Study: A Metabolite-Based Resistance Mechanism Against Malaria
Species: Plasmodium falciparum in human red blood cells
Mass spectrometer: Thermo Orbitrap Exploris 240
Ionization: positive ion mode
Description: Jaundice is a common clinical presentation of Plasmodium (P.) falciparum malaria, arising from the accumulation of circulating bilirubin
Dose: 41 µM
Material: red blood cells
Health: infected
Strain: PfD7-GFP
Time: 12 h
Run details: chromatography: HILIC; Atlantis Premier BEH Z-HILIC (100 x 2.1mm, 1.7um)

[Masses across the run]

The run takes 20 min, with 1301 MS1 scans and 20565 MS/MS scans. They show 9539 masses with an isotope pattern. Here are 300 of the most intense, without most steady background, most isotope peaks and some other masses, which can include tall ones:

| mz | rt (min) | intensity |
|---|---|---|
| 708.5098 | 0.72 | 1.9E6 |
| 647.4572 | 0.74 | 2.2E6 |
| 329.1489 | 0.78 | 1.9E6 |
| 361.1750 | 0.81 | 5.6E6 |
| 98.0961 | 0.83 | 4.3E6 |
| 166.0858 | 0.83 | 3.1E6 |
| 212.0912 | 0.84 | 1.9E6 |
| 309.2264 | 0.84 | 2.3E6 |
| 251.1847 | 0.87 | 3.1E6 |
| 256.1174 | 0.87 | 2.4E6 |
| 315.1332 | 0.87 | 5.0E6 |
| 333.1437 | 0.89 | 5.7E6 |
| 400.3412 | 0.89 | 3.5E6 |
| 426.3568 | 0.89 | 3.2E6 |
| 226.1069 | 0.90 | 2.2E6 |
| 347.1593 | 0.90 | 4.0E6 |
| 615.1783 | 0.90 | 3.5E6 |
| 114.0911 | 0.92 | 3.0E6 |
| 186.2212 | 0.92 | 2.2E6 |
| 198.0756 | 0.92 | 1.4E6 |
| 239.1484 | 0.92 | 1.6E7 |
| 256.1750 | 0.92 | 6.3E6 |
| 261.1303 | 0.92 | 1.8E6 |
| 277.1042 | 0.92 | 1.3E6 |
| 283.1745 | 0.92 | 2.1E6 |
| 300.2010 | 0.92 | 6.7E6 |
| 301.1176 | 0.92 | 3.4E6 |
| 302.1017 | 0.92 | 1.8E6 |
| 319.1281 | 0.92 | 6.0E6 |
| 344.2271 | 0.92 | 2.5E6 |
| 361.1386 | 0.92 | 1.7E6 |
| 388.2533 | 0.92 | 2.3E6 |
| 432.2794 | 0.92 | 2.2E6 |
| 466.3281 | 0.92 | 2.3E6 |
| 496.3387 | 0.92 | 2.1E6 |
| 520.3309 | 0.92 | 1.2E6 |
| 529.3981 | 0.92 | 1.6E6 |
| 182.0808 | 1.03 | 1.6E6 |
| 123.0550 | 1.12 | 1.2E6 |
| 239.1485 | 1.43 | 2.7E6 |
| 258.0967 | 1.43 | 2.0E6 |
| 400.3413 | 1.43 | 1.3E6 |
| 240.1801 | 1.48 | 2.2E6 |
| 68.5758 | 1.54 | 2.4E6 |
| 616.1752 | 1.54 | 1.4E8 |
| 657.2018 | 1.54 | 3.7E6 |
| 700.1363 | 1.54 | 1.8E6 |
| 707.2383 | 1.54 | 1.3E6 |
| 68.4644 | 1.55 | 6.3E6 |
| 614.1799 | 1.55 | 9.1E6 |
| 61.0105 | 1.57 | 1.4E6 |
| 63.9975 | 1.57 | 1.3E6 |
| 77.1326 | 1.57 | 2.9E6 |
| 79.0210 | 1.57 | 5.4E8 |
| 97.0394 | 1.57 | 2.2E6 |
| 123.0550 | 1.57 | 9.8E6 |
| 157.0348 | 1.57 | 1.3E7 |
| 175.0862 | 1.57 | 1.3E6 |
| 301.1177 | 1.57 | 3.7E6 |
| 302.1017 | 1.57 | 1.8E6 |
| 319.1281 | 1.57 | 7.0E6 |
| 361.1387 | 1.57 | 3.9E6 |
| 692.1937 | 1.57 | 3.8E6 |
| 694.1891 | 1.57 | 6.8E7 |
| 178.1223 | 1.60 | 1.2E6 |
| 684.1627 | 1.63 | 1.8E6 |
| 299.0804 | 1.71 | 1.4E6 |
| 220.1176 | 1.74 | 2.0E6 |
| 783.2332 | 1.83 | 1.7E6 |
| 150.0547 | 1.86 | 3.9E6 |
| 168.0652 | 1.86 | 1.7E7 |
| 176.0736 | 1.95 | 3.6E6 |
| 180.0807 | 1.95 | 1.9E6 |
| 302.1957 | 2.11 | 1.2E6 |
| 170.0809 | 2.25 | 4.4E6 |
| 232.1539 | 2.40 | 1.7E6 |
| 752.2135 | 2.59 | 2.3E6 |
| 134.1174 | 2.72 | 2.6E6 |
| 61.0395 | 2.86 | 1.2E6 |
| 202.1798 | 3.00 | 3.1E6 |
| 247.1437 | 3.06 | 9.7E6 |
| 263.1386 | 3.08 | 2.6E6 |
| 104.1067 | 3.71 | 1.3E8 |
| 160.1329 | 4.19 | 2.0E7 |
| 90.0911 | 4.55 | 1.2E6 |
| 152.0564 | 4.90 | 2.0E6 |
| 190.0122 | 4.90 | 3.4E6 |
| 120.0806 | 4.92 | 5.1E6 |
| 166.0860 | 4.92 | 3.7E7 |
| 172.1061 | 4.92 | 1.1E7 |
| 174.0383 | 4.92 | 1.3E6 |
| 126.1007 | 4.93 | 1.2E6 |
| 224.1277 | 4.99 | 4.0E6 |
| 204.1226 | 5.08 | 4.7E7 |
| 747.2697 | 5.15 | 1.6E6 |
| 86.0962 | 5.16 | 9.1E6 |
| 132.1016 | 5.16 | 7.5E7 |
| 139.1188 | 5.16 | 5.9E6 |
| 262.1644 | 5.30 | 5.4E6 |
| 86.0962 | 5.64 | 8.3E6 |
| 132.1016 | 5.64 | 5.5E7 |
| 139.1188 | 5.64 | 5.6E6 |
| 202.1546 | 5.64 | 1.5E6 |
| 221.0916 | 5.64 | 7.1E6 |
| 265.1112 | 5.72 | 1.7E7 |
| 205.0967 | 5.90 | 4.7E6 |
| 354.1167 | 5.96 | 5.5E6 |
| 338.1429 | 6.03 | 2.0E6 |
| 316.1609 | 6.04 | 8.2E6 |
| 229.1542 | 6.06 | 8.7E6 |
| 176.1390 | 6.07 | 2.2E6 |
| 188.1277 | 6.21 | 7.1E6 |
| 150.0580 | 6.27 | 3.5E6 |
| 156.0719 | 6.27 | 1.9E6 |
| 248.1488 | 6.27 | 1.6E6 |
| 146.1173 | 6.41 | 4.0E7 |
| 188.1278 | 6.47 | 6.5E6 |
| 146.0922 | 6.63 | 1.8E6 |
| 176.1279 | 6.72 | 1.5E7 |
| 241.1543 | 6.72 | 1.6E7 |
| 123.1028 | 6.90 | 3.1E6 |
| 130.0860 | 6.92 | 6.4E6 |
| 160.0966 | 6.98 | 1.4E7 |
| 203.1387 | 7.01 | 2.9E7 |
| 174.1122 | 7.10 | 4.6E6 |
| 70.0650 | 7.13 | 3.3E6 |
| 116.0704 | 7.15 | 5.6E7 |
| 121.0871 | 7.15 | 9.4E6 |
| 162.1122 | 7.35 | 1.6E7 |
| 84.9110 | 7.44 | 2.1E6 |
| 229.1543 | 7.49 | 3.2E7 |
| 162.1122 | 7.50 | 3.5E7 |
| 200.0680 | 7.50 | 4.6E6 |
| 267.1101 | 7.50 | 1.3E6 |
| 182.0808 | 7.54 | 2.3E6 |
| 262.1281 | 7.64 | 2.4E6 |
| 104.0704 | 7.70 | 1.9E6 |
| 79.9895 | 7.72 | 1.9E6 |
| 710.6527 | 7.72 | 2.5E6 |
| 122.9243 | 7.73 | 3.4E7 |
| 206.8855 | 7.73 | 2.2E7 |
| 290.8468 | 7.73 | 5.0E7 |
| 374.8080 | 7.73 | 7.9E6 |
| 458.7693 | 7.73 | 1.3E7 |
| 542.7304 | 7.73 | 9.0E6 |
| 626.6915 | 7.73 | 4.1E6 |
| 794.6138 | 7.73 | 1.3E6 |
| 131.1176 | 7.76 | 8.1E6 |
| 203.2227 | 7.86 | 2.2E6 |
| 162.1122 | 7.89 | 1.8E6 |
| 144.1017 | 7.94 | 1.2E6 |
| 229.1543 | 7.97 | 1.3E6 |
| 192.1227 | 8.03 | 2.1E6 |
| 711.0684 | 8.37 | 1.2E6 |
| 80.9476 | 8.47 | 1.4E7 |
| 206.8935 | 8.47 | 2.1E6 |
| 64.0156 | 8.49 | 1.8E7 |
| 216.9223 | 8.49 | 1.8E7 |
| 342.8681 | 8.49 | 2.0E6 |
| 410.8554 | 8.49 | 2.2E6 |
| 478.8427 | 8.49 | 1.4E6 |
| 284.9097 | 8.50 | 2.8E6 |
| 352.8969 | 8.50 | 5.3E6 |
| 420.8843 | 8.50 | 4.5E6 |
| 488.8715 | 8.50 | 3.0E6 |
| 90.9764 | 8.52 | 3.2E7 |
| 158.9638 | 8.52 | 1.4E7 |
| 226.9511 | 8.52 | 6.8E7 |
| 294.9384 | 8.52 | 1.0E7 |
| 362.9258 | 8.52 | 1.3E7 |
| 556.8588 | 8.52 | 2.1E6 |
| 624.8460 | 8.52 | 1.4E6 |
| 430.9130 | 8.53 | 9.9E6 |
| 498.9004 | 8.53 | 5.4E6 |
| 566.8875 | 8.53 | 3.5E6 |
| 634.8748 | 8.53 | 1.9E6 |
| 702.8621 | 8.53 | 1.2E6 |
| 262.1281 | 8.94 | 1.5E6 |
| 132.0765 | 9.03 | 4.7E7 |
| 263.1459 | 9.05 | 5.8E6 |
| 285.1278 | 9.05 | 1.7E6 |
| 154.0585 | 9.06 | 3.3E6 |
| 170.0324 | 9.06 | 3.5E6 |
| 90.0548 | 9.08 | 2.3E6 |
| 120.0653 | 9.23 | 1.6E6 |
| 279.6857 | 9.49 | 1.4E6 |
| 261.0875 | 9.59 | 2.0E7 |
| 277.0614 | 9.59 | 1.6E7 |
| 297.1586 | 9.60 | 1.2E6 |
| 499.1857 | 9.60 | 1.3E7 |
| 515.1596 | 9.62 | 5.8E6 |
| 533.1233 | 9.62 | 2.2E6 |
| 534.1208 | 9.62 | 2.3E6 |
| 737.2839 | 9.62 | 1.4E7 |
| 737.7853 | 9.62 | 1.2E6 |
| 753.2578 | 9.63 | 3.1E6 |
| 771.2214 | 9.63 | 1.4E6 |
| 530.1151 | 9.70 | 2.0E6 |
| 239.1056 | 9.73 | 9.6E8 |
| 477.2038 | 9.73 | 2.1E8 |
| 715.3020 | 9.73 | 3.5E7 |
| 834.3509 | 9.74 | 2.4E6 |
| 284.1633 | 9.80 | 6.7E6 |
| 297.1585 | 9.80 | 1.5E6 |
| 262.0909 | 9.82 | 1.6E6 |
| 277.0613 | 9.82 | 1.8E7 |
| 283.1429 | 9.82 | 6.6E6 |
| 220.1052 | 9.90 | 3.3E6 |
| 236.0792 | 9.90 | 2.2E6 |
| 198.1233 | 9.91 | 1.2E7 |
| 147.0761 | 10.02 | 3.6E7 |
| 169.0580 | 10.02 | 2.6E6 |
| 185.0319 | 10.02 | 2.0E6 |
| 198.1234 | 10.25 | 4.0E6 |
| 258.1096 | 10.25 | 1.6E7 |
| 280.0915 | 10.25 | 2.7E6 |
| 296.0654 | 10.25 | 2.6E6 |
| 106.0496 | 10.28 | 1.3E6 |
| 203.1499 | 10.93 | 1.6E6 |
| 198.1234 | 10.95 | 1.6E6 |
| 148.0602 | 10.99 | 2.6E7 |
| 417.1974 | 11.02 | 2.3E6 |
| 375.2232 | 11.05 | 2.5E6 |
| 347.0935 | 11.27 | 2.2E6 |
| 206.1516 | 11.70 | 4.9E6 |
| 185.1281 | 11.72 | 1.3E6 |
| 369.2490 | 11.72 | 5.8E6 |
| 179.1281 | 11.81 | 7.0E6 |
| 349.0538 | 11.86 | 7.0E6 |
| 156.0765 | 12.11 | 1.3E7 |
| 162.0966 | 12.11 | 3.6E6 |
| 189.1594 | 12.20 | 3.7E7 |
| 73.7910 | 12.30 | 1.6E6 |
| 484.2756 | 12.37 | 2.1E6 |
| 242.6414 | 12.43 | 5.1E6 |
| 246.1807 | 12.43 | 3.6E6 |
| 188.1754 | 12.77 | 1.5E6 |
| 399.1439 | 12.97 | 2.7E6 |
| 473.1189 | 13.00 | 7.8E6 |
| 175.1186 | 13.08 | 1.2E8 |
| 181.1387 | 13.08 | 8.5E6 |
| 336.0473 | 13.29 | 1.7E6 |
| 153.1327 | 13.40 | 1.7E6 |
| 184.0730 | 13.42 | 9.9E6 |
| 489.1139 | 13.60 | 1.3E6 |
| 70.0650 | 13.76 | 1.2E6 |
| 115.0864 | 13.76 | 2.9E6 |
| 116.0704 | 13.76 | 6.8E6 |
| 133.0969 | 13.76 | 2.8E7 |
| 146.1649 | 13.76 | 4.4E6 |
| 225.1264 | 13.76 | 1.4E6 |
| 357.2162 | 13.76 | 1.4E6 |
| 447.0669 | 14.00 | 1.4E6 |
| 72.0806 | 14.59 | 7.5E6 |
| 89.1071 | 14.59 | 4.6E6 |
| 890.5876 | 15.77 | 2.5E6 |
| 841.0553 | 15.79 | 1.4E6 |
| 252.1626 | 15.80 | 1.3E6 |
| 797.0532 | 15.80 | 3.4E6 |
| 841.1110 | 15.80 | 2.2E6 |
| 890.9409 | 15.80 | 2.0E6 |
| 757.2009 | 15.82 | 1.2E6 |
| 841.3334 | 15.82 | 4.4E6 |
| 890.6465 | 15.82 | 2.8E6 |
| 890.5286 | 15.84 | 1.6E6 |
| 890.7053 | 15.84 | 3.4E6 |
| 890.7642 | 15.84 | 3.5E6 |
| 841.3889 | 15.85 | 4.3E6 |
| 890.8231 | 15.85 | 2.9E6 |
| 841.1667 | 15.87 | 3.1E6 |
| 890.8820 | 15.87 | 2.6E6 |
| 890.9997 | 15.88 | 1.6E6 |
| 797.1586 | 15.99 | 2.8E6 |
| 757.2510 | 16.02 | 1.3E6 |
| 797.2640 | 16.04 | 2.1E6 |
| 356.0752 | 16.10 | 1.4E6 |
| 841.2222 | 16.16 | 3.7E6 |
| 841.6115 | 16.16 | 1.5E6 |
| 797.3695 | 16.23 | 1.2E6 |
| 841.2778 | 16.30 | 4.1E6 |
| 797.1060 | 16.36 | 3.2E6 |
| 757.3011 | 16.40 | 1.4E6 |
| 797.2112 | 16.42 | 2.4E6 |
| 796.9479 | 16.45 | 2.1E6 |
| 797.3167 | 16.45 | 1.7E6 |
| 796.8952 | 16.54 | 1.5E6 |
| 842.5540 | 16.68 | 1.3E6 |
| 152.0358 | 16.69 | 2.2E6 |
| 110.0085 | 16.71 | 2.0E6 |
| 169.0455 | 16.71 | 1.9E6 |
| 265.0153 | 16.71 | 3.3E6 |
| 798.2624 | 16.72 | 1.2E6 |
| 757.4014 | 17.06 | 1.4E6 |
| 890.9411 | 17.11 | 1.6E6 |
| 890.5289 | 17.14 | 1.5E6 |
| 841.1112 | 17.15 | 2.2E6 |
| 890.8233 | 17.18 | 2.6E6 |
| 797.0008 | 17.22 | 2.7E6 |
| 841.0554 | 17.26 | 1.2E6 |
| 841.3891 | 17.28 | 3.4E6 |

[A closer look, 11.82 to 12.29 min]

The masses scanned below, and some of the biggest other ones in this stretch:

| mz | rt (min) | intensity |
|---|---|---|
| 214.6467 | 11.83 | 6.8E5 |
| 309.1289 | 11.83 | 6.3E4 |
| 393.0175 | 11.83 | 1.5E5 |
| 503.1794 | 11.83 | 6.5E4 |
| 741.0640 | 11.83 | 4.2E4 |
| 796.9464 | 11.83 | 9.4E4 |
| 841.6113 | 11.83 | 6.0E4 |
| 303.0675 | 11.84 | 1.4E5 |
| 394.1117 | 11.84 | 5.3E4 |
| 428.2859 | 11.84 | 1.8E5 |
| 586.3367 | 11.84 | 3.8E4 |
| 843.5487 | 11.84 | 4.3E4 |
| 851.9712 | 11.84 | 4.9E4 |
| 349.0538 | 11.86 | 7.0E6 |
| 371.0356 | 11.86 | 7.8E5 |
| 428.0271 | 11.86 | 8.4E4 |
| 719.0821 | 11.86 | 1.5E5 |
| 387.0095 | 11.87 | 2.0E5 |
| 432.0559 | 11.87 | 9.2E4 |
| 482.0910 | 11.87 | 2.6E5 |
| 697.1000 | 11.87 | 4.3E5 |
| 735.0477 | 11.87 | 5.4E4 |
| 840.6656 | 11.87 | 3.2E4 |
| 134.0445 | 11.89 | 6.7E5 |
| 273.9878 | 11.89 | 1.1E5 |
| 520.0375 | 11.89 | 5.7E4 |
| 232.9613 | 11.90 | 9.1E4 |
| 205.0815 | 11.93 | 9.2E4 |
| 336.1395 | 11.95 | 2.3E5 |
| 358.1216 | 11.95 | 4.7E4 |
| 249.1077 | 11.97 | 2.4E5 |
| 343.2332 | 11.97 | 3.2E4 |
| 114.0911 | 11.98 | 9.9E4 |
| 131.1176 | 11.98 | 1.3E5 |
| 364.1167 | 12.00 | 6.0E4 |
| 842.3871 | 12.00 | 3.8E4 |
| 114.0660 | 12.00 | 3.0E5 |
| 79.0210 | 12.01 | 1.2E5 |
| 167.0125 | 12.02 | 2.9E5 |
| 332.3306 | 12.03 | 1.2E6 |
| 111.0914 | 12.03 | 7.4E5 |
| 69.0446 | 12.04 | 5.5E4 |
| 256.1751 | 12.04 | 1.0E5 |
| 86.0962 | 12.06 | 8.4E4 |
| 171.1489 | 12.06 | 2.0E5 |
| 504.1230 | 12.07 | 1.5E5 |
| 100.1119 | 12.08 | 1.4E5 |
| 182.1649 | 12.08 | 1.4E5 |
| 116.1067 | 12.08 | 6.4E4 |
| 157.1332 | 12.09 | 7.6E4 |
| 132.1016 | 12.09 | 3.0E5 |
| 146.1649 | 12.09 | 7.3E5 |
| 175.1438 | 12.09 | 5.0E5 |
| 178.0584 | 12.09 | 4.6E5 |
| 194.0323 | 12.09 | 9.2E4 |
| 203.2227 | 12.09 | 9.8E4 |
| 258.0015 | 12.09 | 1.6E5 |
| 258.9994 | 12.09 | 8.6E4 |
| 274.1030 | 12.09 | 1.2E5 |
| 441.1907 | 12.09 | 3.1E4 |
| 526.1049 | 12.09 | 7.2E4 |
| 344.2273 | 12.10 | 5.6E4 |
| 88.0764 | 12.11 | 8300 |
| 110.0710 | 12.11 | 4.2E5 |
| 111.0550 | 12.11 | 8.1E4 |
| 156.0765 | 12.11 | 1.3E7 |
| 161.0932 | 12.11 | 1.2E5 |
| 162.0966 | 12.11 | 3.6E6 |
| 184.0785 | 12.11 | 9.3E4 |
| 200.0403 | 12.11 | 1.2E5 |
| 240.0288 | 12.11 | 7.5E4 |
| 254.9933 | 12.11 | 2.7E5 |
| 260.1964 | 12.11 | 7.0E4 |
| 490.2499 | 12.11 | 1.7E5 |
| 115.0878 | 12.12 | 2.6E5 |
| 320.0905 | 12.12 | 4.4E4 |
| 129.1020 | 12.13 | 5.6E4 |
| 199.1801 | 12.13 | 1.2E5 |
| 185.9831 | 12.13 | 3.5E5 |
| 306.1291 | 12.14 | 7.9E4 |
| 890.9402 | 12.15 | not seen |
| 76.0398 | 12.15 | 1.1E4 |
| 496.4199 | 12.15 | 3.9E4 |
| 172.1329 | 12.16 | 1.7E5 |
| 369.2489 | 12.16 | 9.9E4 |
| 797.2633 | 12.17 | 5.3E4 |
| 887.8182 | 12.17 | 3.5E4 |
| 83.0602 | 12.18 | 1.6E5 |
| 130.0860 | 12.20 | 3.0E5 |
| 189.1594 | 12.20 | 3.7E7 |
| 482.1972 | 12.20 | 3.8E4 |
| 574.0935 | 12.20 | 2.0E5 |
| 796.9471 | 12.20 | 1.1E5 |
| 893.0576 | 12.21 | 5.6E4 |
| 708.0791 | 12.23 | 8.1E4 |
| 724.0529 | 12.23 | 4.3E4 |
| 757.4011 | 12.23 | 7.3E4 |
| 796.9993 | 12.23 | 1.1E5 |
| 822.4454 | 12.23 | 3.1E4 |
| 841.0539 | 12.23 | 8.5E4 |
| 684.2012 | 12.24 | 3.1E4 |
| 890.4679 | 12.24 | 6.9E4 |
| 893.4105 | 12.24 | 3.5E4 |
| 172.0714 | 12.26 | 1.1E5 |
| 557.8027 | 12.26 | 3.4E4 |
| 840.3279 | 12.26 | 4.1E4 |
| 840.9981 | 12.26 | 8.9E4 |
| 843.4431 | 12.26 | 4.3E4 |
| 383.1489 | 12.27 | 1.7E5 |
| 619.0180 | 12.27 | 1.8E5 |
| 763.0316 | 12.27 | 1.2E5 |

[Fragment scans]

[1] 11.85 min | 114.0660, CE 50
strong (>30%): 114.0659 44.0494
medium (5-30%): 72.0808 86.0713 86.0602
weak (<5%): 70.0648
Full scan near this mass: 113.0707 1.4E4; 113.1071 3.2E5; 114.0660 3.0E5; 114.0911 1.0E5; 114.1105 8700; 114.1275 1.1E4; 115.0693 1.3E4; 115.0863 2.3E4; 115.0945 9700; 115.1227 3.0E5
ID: Likely Creatinine, CN1CC(=O)NC1=N (C4H7N3O, [M+H]+).
Candidates for C4H7N3O [M+H]+, with the chance of each:
  Creatinine, CN1CC(=O)NC1=N (87%)
  other (13%)

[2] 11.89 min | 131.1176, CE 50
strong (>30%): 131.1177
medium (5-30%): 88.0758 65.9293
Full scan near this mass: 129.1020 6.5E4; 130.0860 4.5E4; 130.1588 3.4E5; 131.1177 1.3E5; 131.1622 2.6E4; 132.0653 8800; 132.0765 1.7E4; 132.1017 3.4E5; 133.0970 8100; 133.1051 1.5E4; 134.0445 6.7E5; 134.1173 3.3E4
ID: Ion C6H15N2O+, likely [M+H]+ of C6H14N2O; structure open. This scan alone may not settle the call.

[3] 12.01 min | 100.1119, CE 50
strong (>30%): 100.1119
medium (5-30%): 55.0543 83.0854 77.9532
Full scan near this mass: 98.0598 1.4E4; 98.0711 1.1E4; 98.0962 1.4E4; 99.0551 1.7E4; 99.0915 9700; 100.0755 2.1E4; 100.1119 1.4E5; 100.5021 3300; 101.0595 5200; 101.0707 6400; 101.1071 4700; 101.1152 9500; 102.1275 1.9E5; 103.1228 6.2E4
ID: Composition C6H14N+; not identified further.

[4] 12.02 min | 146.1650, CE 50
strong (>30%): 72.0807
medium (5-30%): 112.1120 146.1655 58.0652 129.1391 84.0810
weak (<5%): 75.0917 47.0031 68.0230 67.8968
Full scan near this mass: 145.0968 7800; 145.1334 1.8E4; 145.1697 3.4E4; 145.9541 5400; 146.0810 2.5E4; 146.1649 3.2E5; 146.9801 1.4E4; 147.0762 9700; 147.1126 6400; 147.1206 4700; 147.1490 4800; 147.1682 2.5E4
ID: The precursor loses H3N (ammonia) to 129.1391. [M+H]+, C7H19N3, NCCCCNCCCN, spermidine [level 2]

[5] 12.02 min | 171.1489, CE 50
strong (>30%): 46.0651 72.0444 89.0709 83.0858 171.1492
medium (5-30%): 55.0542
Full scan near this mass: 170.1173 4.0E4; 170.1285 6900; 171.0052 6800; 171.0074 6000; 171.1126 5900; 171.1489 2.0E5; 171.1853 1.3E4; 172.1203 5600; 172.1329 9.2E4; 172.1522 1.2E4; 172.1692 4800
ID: Composition C9H19N2O+; not identified further.

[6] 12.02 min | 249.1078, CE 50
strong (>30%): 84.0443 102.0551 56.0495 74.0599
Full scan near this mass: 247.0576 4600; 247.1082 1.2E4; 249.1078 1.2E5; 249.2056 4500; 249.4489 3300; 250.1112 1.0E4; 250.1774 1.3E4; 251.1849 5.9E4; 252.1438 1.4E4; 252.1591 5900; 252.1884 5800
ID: Ion C9H17N2O6+, likely [M+H]+ of C9H16N2O6; structure open. Likely class: Carboxylic acids and derivatives.
Candidates for C9H16N2O6 [M+H]+, with the chance of each:
  gamma-glutamylthreonine, CC(O)C(NC(=O)CCC(N)C(=O)O)C(=O)O (10%)
  Glu-Thr, CC(O)C(NC(=O)C(N)CCC(=O)O)C(=O)O (8%)
  other (82%)

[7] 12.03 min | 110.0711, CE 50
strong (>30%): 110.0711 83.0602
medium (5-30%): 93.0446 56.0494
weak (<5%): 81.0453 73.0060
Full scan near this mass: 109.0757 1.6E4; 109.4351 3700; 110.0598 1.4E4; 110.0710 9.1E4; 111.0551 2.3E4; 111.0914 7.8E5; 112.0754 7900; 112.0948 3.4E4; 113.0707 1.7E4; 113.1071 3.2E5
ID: Assigned ions: 93.0446 C5H5N2+, 83.0602 C4H7N2+, 56.0494 C3H6N+. Composition C5H8N3+; not identified further. May be an in-source fragment.

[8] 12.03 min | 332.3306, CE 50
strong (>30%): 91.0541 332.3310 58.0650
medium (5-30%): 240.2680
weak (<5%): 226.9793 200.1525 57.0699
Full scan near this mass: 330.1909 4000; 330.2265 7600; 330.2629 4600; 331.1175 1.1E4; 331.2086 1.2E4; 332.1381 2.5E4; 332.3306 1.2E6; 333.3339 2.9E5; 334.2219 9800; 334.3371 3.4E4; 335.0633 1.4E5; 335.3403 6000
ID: Composition C23H42N+; not identified further. Likely class: Benzene and substituted derivatives.

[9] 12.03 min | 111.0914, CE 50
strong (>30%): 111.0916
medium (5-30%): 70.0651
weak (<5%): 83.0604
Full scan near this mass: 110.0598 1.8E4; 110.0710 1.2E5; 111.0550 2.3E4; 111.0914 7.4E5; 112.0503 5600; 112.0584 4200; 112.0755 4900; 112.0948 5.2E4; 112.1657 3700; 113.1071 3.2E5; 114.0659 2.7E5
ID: Fragment formulas: 83.0604 C4H7N2+, 70.0651 C4H8N+. Composition C6H11N2+; not identified further.

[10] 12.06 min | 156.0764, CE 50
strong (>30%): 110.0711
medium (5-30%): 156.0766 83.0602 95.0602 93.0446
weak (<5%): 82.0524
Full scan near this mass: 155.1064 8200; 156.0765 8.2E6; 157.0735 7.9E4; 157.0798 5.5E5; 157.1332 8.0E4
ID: Losses: CH2O2 (formic acid (or H2O + CO)) to 110.0711. Diagnostic: 110.0711 histidine immonium. Neutral formula C6H9N3O2 ([M+H]+); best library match histidine, SMILES NC(Cc1cnc[nH]1)C(=O)O.

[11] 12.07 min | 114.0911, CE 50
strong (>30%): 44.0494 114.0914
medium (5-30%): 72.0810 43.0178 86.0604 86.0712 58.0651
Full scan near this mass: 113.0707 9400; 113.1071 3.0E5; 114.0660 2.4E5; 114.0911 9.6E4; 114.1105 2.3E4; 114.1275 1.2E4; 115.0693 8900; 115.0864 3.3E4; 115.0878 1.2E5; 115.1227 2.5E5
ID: Composition C6H12NO+; not identified further. May be an in-source fragment.

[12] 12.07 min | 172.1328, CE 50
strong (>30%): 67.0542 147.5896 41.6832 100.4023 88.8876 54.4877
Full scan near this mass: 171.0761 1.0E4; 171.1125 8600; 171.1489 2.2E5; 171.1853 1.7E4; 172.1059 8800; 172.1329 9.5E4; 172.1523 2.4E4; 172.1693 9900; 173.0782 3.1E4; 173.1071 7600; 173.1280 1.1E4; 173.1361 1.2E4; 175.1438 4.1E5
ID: Composition C9H18NO2+; not identified further. This scan alone may not settle the call. Some main peaks are unassigned, so the spectrum may be mixed.

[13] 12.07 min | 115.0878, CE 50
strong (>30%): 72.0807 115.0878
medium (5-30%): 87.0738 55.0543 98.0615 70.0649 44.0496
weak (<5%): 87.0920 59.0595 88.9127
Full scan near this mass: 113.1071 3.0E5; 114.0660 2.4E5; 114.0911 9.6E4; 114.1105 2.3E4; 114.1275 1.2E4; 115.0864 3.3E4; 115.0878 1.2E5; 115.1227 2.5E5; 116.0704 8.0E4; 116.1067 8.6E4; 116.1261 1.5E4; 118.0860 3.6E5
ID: Low-mass fragments fit 72.0807 C4H10N+, 70.0649 C4H8N+, 55.0543 C4H7+, 44.0496 C2H6N+. No formula scored well. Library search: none. The spectrum may be mixed.

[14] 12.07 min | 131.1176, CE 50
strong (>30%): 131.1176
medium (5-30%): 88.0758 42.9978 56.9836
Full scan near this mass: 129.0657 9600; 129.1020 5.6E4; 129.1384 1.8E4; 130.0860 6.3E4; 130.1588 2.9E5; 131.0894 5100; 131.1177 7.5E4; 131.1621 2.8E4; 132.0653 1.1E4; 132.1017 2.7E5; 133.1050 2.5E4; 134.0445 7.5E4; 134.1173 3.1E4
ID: Composition C6H15N2O+; not identified further. May be an in-source fragment.

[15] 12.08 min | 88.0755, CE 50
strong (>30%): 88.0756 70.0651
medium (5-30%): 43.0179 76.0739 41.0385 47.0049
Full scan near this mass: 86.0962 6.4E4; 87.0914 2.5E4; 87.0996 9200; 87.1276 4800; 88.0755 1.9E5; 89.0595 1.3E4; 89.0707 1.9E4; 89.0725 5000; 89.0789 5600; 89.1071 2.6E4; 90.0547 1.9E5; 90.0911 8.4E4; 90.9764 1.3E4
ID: Composition C4H10NO+; not identified further.

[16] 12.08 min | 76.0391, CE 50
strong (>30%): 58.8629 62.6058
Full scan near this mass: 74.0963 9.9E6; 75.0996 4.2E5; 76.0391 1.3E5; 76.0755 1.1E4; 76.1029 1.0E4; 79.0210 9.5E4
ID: Ion formula probably C2H6NO2+. This scan alone may not settle the call. Some main peaks are unassigned, so the spectrum may be mixed.

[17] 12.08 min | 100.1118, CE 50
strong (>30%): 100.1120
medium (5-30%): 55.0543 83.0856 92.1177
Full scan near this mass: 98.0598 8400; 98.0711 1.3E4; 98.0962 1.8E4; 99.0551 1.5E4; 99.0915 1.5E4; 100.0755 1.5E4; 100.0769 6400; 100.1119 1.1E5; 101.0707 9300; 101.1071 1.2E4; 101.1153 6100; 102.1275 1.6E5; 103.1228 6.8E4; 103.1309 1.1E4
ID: Peaks explained: 83.0856 C6H11+, 55.0543 C4H7+. Composition C6H14N+; not identified further.

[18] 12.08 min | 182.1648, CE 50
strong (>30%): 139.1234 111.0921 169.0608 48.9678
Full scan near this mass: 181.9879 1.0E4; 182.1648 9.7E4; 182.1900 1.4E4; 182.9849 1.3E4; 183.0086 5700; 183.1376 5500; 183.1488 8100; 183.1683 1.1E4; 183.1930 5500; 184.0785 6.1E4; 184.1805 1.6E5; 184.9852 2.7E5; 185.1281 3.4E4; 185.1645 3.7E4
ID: Ion C10H20N3+, likely [M+H]+ of C10H19N3; structure open.

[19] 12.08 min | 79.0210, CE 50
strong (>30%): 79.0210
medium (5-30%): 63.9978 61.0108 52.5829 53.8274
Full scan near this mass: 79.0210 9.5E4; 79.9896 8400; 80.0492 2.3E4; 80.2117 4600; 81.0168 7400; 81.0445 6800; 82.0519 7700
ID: Losses from the precursor: H2O to 61.0108. C2H6OS, seen as [M+H]+; assigned to Dimethyl sulfoxide, C[S+](C)[O-].
Candidates for C2H6OS [M+H]+, with the chance of each:
  Dimethyl sulfoxide, C[S+](C)[O-] (90%)
  other (10%)

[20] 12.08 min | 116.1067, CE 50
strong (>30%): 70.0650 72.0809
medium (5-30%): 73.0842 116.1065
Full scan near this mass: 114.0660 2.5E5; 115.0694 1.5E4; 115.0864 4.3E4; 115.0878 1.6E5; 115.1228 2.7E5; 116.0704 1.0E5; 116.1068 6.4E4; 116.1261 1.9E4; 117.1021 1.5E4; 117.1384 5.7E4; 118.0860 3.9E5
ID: Composition C6H14NO+; not identified further.

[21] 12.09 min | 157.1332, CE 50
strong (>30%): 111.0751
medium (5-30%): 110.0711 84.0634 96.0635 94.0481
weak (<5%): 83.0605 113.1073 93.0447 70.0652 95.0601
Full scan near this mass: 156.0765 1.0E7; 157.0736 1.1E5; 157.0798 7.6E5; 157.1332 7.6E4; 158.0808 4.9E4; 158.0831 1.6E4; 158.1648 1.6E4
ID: Ion formula probably C8H17N2O+. This scan alone may not settle the call. Some main peaks are unassigned, so the spectrum may be mixed. The spectrum may be mixed.

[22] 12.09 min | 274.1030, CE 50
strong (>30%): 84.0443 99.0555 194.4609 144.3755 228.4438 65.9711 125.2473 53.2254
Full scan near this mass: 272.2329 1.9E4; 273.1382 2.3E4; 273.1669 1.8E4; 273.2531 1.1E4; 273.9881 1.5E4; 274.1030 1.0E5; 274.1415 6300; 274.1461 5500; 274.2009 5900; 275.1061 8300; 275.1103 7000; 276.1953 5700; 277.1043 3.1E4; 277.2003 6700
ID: Fragment formulas: 99.0555 C4H7N2O+, 84.0443 C4H6NO+. Ion formula probably C10H16N3O6+. Some main peaks are unassigned, so the spectrum may be mixed.

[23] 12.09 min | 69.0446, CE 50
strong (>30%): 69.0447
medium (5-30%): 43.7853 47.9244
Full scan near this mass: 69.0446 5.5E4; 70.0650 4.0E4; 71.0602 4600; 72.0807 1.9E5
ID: Composition C3H5N2+; not identified further. May be an in-source fragment.

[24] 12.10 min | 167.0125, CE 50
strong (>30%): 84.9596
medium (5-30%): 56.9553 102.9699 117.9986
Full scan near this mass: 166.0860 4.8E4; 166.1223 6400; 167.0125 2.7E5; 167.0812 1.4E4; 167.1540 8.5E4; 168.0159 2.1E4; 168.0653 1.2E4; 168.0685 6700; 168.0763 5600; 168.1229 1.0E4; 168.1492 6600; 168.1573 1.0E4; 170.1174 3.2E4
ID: Reads as inorganic or metal-containing ion.

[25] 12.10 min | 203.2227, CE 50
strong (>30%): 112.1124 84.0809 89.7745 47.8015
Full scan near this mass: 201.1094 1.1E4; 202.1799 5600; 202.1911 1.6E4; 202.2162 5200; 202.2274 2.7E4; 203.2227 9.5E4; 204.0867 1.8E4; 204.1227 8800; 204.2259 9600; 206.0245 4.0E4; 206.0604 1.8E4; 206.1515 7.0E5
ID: Likely Spermine, NCCCNCCCCNCCCN (C10H26N4, [M+H]+). Some main peaks are unassigned, so the spectrum may be mixed.

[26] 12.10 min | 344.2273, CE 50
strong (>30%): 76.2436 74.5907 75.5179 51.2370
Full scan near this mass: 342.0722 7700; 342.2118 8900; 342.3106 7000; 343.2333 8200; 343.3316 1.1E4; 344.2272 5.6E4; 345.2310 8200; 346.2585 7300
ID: Ion formula probably C14H34NO8+. This scan alone may not settle the call. Some main peaks are unassigned, so the spectrum may be mixed.

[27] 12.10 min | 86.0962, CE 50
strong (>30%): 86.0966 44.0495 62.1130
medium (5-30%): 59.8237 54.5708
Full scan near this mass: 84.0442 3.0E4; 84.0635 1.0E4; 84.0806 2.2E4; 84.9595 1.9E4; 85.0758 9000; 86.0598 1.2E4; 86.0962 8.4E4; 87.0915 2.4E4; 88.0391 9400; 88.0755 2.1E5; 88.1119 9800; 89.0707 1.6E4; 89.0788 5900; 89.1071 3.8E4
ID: Losses from the precursor: C3H6 to 44.0495. Composition C5H12N+; not identified further. This scan alone may not settle the call.

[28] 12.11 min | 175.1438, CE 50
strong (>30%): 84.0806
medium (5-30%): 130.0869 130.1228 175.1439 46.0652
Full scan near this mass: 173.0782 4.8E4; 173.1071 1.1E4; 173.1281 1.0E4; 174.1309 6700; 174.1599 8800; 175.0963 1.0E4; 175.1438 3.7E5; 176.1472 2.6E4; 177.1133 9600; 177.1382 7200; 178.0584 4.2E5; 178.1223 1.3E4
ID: Losses from the precursor: CH3NO to 130.1228, C2H7N to 130.0869, C3H9NO2 to 84.0806. Likely N6,N6-Dimethyllysine, CN(C)CCCCC(N)C(=O)O (C8H18N2O2, [M+H]+).
Candidates for C8H18N2O2 [M+H]+, with the chance of each:
  N6,N6-Dimethyllysine, CN(C)CCCCC(N)C(=O)O (77%)
  other (23%)

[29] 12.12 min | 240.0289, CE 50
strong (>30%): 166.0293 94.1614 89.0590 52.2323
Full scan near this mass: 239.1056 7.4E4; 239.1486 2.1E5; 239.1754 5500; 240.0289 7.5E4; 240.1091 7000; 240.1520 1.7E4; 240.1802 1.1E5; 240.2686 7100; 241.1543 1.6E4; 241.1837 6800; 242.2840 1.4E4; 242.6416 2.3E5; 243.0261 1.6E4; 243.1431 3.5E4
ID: Losses from the precursor: C2H2O3 to 166.0293. Ion formula probably C13H6NO4+. This scan alone may not settle the call. Some main peaks are unassigned, so the spectrum may be mixed. The spectrum may be mixed.

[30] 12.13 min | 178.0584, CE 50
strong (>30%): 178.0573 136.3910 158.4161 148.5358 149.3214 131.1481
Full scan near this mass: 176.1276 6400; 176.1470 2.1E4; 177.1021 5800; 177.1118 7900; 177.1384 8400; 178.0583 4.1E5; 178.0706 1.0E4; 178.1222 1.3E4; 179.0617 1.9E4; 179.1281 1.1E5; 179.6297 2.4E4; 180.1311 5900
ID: Elutes with scan 10, and together they fit one molecule, C6H9N3O2, as [M+H]+ there and [M+Na]+ here. So this ion is probably C6H9N3NaO2+.

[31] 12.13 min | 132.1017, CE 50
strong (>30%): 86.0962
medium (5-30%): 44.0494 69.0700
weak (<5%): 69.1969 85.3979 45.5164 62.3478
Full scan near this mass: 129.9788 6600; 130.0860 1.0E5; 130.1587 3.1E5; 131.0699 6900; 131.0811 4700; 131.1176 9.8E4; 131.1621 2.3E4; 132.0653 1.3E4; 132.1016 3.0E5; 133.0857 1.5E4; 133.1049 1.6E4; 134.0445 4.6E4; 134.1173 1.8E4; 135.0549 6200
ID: Losses from the precursor: CH2O2 to 86.0962. Likely Leucine, CC(C)CC(N)C(=O)O or a close isomer (C6H13NO2, [M+H]+).

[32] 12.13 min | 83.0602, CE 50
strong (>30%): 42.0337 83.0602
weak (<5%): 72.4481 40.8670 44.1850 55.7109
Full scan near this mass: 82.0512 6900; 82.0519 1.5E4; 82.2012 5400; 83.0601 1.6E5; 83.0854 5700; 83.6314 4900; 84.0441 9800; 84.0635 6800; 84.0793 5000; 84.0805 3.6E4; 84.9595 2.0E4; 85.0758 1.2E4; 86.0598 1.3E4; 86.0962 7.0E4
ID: Composition C4H7N2+; not identified further. This scan alone may not settle the call.

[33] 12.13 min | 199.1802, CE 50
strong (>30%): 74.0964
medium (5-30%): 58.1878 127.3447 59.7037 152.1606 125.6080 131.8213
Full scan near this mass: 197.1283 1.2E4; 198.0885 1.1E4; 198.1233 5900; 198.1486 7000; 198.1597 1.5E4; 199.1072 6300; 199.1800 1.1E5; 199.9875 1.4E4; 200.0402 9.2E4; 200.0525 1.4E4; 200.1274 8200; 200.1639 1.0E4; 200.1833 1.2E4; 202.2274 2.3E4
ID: Composition C11H23N2O+; not identified further. This scan alone may not settle the call. Some main peaks are unassigned, so the spectrum may be mixed.

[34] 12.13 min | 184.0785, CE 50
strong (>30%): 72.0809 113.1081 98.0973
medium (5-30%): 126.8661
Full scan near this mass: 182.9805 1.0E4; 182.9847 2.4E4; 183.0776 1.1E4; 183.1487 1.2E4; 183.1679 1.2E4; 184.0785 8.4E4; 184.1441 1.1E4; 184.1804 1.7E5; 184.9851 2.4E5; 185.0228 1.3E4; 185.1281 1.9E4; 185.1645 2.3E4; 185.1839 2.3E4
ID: Ion formula probably C9H14NOS+. The spectrum may be mixed.

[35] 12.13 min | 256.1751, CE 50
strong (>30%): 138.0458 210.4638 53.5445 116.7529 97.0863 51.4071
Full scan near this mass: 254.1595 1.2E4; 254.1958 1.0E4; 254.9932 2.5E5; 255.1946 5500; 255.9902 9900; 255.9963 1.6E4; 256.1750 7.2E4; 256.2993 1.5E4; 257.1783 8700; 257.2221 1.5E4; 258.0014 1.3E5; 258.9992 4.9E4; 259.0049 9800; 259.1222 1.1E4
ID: Composition C10H26NO6+; not identified further. This ion alone may not settle the call. Some main peaks are unassigned, so the spectrum may be mixed.

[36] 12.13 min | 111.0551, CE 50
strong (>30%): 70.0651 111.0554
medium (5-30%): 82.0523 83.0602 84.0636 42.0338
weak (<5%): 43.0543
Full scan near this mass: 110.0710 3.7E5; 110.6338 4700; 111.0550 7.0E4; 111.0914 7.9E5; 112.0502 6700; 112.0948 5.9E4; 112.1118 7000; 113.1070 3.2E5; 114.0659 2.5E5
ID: Ion C5H7N2O+, likely [M+H]+ of C5H6N2O; structure open. The spectrum may be mixed.

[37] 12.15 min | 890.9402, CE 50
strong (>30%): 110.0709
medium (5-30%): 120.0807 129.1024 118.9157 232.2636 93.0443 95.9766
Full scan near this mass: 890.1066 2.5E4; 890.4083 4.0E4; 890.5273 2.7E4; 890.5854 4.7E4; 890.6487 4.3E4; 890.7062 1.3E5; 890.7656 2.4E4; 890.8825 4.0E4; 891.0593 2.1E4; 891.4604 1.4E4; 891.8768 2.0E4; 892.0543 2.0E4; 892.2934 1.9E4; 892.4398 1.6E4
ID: Low-mass fragments fit 129.1024 C6H13N2O+, 120.0807 C8H10N+, 110.0709 C5H8N3+, 93.0443 C5H5N2+. Possible markers: 120.0807 (phenylalanine immonium), 110.0709 (histidine immonium). No formula scored well. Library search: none.

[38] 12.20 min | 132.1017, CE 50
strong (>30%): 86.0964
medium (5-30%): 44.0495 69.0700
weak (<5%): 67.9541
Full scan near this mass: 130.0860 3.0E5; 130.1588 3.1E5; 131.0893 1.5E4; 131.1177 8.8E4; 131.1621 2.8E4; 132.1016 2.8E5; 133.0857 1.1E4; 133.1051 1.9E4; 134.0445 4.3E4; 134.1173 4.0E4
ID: Losses from the precursor: CH2O2 to 86.0964. Likely Leucine, CC(C)CC(N)C(=O)O or a close isomer (C6H13NO2, [M+H]+).

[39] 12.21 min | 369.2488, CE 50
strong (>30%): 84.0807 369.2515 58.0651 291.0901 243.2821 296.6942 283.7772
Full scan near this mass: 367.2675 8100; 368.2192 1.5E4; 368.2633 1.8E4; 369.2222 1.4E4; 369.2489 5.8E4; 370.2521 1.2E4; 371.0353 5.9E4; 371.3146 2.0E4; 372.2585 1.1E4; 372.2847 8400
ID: Ion formula probably C18H33N4O4+. This scan alone may not settle the call.

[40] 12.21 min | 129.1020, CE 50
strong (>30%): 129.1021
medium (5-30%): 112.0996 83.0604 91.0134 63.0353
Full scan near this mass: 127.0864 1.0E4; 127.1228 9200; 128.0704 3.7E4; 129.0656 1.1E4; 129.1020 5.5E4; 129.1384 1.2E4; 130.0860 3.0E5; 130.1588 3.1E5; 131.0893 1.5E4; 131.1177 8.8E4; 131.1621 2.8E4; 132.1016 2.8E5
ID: Losses from the precursor: C2H6O to 83.0604. Ion C6H13N2O+, likely [M+H]+ of C6H12N2O; structure open.
Candidates for C6H12N2O [M+H]+, with the chance of each:
  N-(3,4,5,6-tetrahydro-2H-azepin-7-yl)hydroxylamine, ONC1=NCCCCC1 (15%)
  other (85%)

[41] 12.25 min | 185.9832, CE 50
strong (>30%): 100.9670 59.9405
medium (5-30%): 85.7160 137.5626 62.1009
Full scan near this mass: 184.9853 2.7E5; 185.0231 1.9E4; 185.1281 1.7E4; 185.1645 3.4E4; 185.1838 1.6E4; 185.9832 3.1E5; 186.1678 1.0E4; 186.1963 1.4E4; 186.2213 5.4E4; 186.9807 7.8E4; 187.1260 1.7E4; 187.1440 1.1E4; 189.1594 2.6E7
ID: Reads as inorganic or metal-containing ion. This scan alone may not settle the call.

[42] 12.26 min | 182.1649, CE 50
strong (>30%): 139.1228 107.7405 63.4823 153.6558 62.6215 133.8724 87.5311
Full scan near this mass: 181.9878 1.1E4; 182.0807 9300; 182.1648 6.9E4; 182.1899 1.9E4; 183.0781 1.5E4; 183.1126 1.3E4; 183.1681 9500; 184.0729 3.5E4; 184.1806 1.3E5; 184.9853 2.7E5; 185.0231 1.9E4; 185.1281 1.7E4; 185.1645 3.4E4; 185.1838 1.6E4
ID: Composition C10H20N3+; not identified further. This scan alone may not settle the call. Some main peaks are unassigned, so the spectrum may be mixed.

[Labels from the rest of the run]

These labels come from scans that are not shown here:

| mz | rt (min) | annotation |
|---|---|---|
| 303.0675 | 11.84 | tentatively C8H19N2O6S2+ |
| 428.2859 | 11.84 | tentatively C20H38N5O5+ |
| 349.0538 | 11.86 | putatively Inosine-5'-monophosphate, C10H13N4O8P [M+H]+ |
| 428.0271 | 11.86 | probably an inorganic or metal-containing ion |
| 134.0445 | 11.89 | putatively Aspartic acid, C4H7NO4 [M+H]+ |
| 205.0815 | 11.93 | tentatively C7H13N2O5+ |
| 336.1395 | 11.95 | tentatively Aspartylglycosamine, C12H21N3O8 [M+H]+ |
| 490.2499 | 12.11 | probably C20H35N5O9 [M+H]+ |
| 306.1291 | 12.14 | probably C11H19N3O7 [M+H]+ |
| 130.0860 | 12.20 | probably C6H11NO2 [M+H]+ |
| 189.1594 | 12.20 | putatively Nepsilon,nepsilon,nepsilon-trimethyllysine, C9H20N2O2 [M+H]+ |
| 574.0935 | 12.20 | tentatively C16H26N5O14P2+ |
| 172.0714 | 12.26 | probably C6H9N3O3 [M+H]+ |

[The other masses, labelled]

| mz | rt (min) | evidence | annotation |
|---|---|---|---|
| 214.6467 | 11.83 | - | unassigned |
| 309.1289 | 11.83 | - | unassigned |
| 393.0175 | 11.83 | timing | probably [M+2Na-H]+ of the molecule that gives 349.0538 (putatively Inosine-5'-monophosphate) |
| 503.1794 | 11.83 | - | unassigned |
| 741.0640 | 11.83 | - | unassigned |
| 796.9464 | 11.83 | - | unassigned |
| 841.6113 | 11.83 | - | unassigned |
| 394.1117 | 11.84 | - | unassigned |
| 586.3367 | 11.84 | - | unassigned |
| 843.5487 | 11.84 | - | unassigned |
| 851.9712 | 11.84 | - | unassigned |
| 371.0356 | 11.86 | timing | probably [M+Na]+ of the molecule that gives 349.0538 (putatively Inosine-5'-monophosphate) |
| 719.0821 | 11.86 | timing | probably [2M+Na]+ of the molecule that gives 349.0538 (putatively Inosine-5'-monophosphate) |
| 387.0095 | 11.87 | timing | probably [M+K]+ of the molecule that gives 349.0538 (putatively Inosine-5'-monophosphate) |
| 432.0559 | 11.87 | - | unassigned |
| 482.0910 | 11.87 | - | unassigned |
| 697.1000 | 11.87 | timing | probably [2M+H]+ of the molecule that gives 349.0538 (putatively Inosine-5'-monophosphate) |
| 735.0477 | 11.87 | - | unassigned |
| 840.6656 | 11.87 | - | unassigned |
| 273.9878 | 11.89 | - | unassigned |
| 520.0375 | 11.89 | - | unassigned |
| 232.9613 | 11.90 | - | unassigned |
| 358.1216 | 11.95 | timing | probably [M+Na]+ of the molecule that gives 336.1395 (tentatively Aspartylglycosamine) |
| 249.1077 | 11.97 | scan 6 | probably C9H16N2O6 [M+H]+ |
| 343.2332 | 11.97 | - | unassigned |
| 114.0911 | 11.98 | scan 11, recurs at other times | C6H12NO+ (perhaps background, or a peak's tail) |
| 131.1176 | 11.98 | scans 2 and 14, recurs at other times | probably C6H14N2O [M+H]+ (perhaps background, or a peak's tail) |
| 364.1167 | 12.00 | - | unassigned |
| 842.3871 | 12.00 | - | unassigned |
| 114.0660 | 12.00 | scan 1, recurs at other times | likely Creatinine, C4H7N3O [M+H]+ (perhaps background, or a peak's tail) |
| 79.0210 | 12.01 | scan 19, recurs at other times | Dimethyl sulfoxide, C2H6OS [M+H]+, usually a lab contaminant (perhaps background, or a peak's tail) |
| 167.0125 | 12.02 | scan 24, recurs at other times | probably an inorganic or metal-containing ion (perhaps background, or a peak's tail) |
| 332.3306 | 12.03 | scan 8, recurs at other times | C23H42N+ (perhaps background, or a peak's tail) |
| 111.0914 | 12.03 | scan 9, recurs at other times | C6H11N2+ (perhaps background, or a peak's tail) |
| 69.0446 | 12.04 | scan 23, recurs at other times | probably C3H5N2+ (perhaps background, or a peak's tail) |
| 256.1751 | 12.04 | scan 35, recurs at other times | probably C10H26NO6+ (the spectrum may be mixed) (perhaps background, or a peak's tail) |
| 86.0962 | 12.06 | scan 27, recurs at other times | probably C5H12N+ (perhaps background, or a peak's tail) |
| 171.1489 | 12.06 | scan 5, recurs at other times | C9H19N2O+ (perhaps background, or a peak's tail) |
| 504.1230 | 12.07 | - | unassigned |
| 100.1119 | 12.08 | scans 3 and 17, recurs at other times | C6H14N+ (perhaps background, or a peak's tail) |
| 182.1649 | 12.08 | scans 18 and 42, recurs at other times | probably C10H19N3 [M+H]+ (perhaps background, or a peak's tail) |
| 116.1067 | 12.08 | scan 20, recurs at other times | C6H14NO+ (perhaps background, or a peak's tail) |
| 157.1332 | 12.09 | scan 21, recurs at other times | tentatively C8H17N2O+ (the spectrum may be mixed) (perhaps background, or a peak's tail) |
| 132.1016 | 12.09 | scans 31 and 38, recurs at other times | likely Leucine or an isomer, C6H13NO2 [M+H]+ (perhaps background, or a peak's tail) |
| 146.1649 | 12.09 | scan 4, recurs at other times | putatively spermidine, C7H19N3 [M+H]+ (perhaps background, or a peak's tail) |
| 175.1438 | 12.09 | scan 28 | likely N6,N6-Dimethyllysine, C8H18N2O2 [M+H]+ |
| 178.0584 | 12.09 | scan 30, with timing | probably [M+Na]+ of the molecule that gives 156.0765 (putatively histidine) |
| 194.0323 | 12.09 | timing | probably [M+K]+ of the molecule that gives 156.0765 (putatively histidine) |
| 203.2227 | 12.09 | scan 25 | likely Spermine, C10H26N4 [M+H]+ (the spectrum may be mixed) |
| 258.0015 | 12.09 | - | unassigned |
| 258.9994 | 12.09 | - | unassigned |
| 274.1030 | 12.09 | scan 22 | tentatively C10H16N3O6+ (the spectrum may be mixed) |
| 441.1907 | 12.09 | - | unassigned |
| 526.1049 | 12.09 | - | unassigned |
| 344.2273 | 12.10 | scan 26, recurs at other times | tentatively C14H34NO8+ (the spectrum may be mixed) (perhaps background, or a peak's tail) |
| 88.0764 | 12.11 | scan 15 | C4H10NO+ |
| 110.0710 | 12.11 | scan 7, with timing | C5H8N3+, probably an in-source fragment of the molecule that gives 156.0765 (putatively histidine) |
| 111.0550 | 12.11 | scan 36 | probably C5H6N2O [M+H]+ (the spectrum may be mixed) |
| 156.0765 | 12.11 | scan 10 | putatively histidine, C6H9N3O2 [M+H]+ |
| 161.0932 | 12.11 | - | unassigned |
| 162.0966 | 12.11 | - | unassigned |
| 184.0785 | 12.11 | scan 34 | tentatively C9H14NOS+ (the spectrum may be mixed) |
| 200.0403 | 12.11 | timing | probably [M+2Na-H]+ of the molecule that gives 156.0765 (putatively histidine) |
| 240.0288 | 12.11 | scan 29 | tentatively C13H6NO4+ (the spectrum may be mixed) |
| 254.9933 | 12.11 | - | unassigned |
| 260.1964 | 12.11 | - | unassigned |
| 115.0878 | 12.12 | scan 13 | unassigned |
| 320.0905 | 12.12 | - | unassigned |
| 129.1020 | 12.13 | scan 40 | probably C6H12N2O [M+H]+ |
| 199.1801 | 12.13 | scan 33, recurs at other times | probably C11H23N2O+ (the spectrum may be mixed) (perhaps background, or a peak's tail) |
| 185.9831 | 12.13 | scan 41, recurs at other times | probably an inorganic or metal-containing ion (perhaps background, or a peak's tail) |
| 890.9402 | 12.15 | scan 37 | unassigned |
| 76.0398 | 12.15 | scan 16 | tentatively C2H6NO2+ (the spectrum may be mixed) |
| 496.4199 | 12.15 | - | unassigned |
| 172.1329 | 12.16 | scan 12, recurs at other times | probably C9H18NO2+ (the spectrum may be mixed) (perhaps background, or a peak's tail) |
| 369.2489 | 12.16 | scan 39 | tentatively C18H33N4O4+ |
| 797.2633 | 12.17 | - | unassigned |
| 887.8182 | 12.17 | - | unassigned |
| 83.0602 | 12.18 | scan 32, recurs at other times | probably C4H7N2+ (perhaps background, or a peak's tail) |
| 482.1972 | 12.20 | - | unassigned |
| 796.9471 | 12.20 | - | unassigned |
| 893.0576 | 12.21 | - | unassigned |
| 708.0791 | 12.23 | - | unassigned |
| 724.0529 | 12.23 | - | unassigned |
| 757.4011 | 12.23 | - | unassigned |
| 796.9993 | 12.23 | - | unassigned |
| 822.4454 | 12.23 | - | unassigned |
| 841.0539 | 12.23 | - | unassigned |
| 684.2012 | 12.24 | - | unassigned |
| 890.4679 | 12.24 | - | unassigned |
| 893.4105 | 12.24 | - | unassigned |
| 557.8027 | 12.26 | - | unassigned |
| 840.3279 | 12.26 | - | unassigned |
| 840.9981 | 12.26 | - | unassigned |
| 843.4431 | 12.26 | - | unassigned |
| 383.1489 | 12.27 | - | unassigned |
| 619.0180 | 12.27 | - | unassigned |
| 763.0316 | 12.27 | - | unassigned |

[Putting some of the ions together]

- At 11.86 min, 6 masses probably come from one molecule, putatively Inosine-5'-monophosphate (C10H13N4O8P): 349.0538 [M+H]+, 371.0356 [M+Na]+, 387.0095 [M+K]+, 393.0175 [M+2Na-H]+, 697.1000 [2M+H]+ and 719.0821 [2M+Na]+.
- At 11.95 min, 2 masses probably come from one molecule, tentatively Aspartylglycosamine (C12H21N3O8): 336.1395 [M+H]+ and 358.1216 [M+Na]+.
- At 12.11 min, 5 masses probably come from one molecule, putatively histidine (C6H9N3O2): 156.0765 [M+H]+, 178.0584 [M+Na]+, 194.0323 [M+K]+, 200.0403 [M+2Na-H]+ and 110.0710 fragment.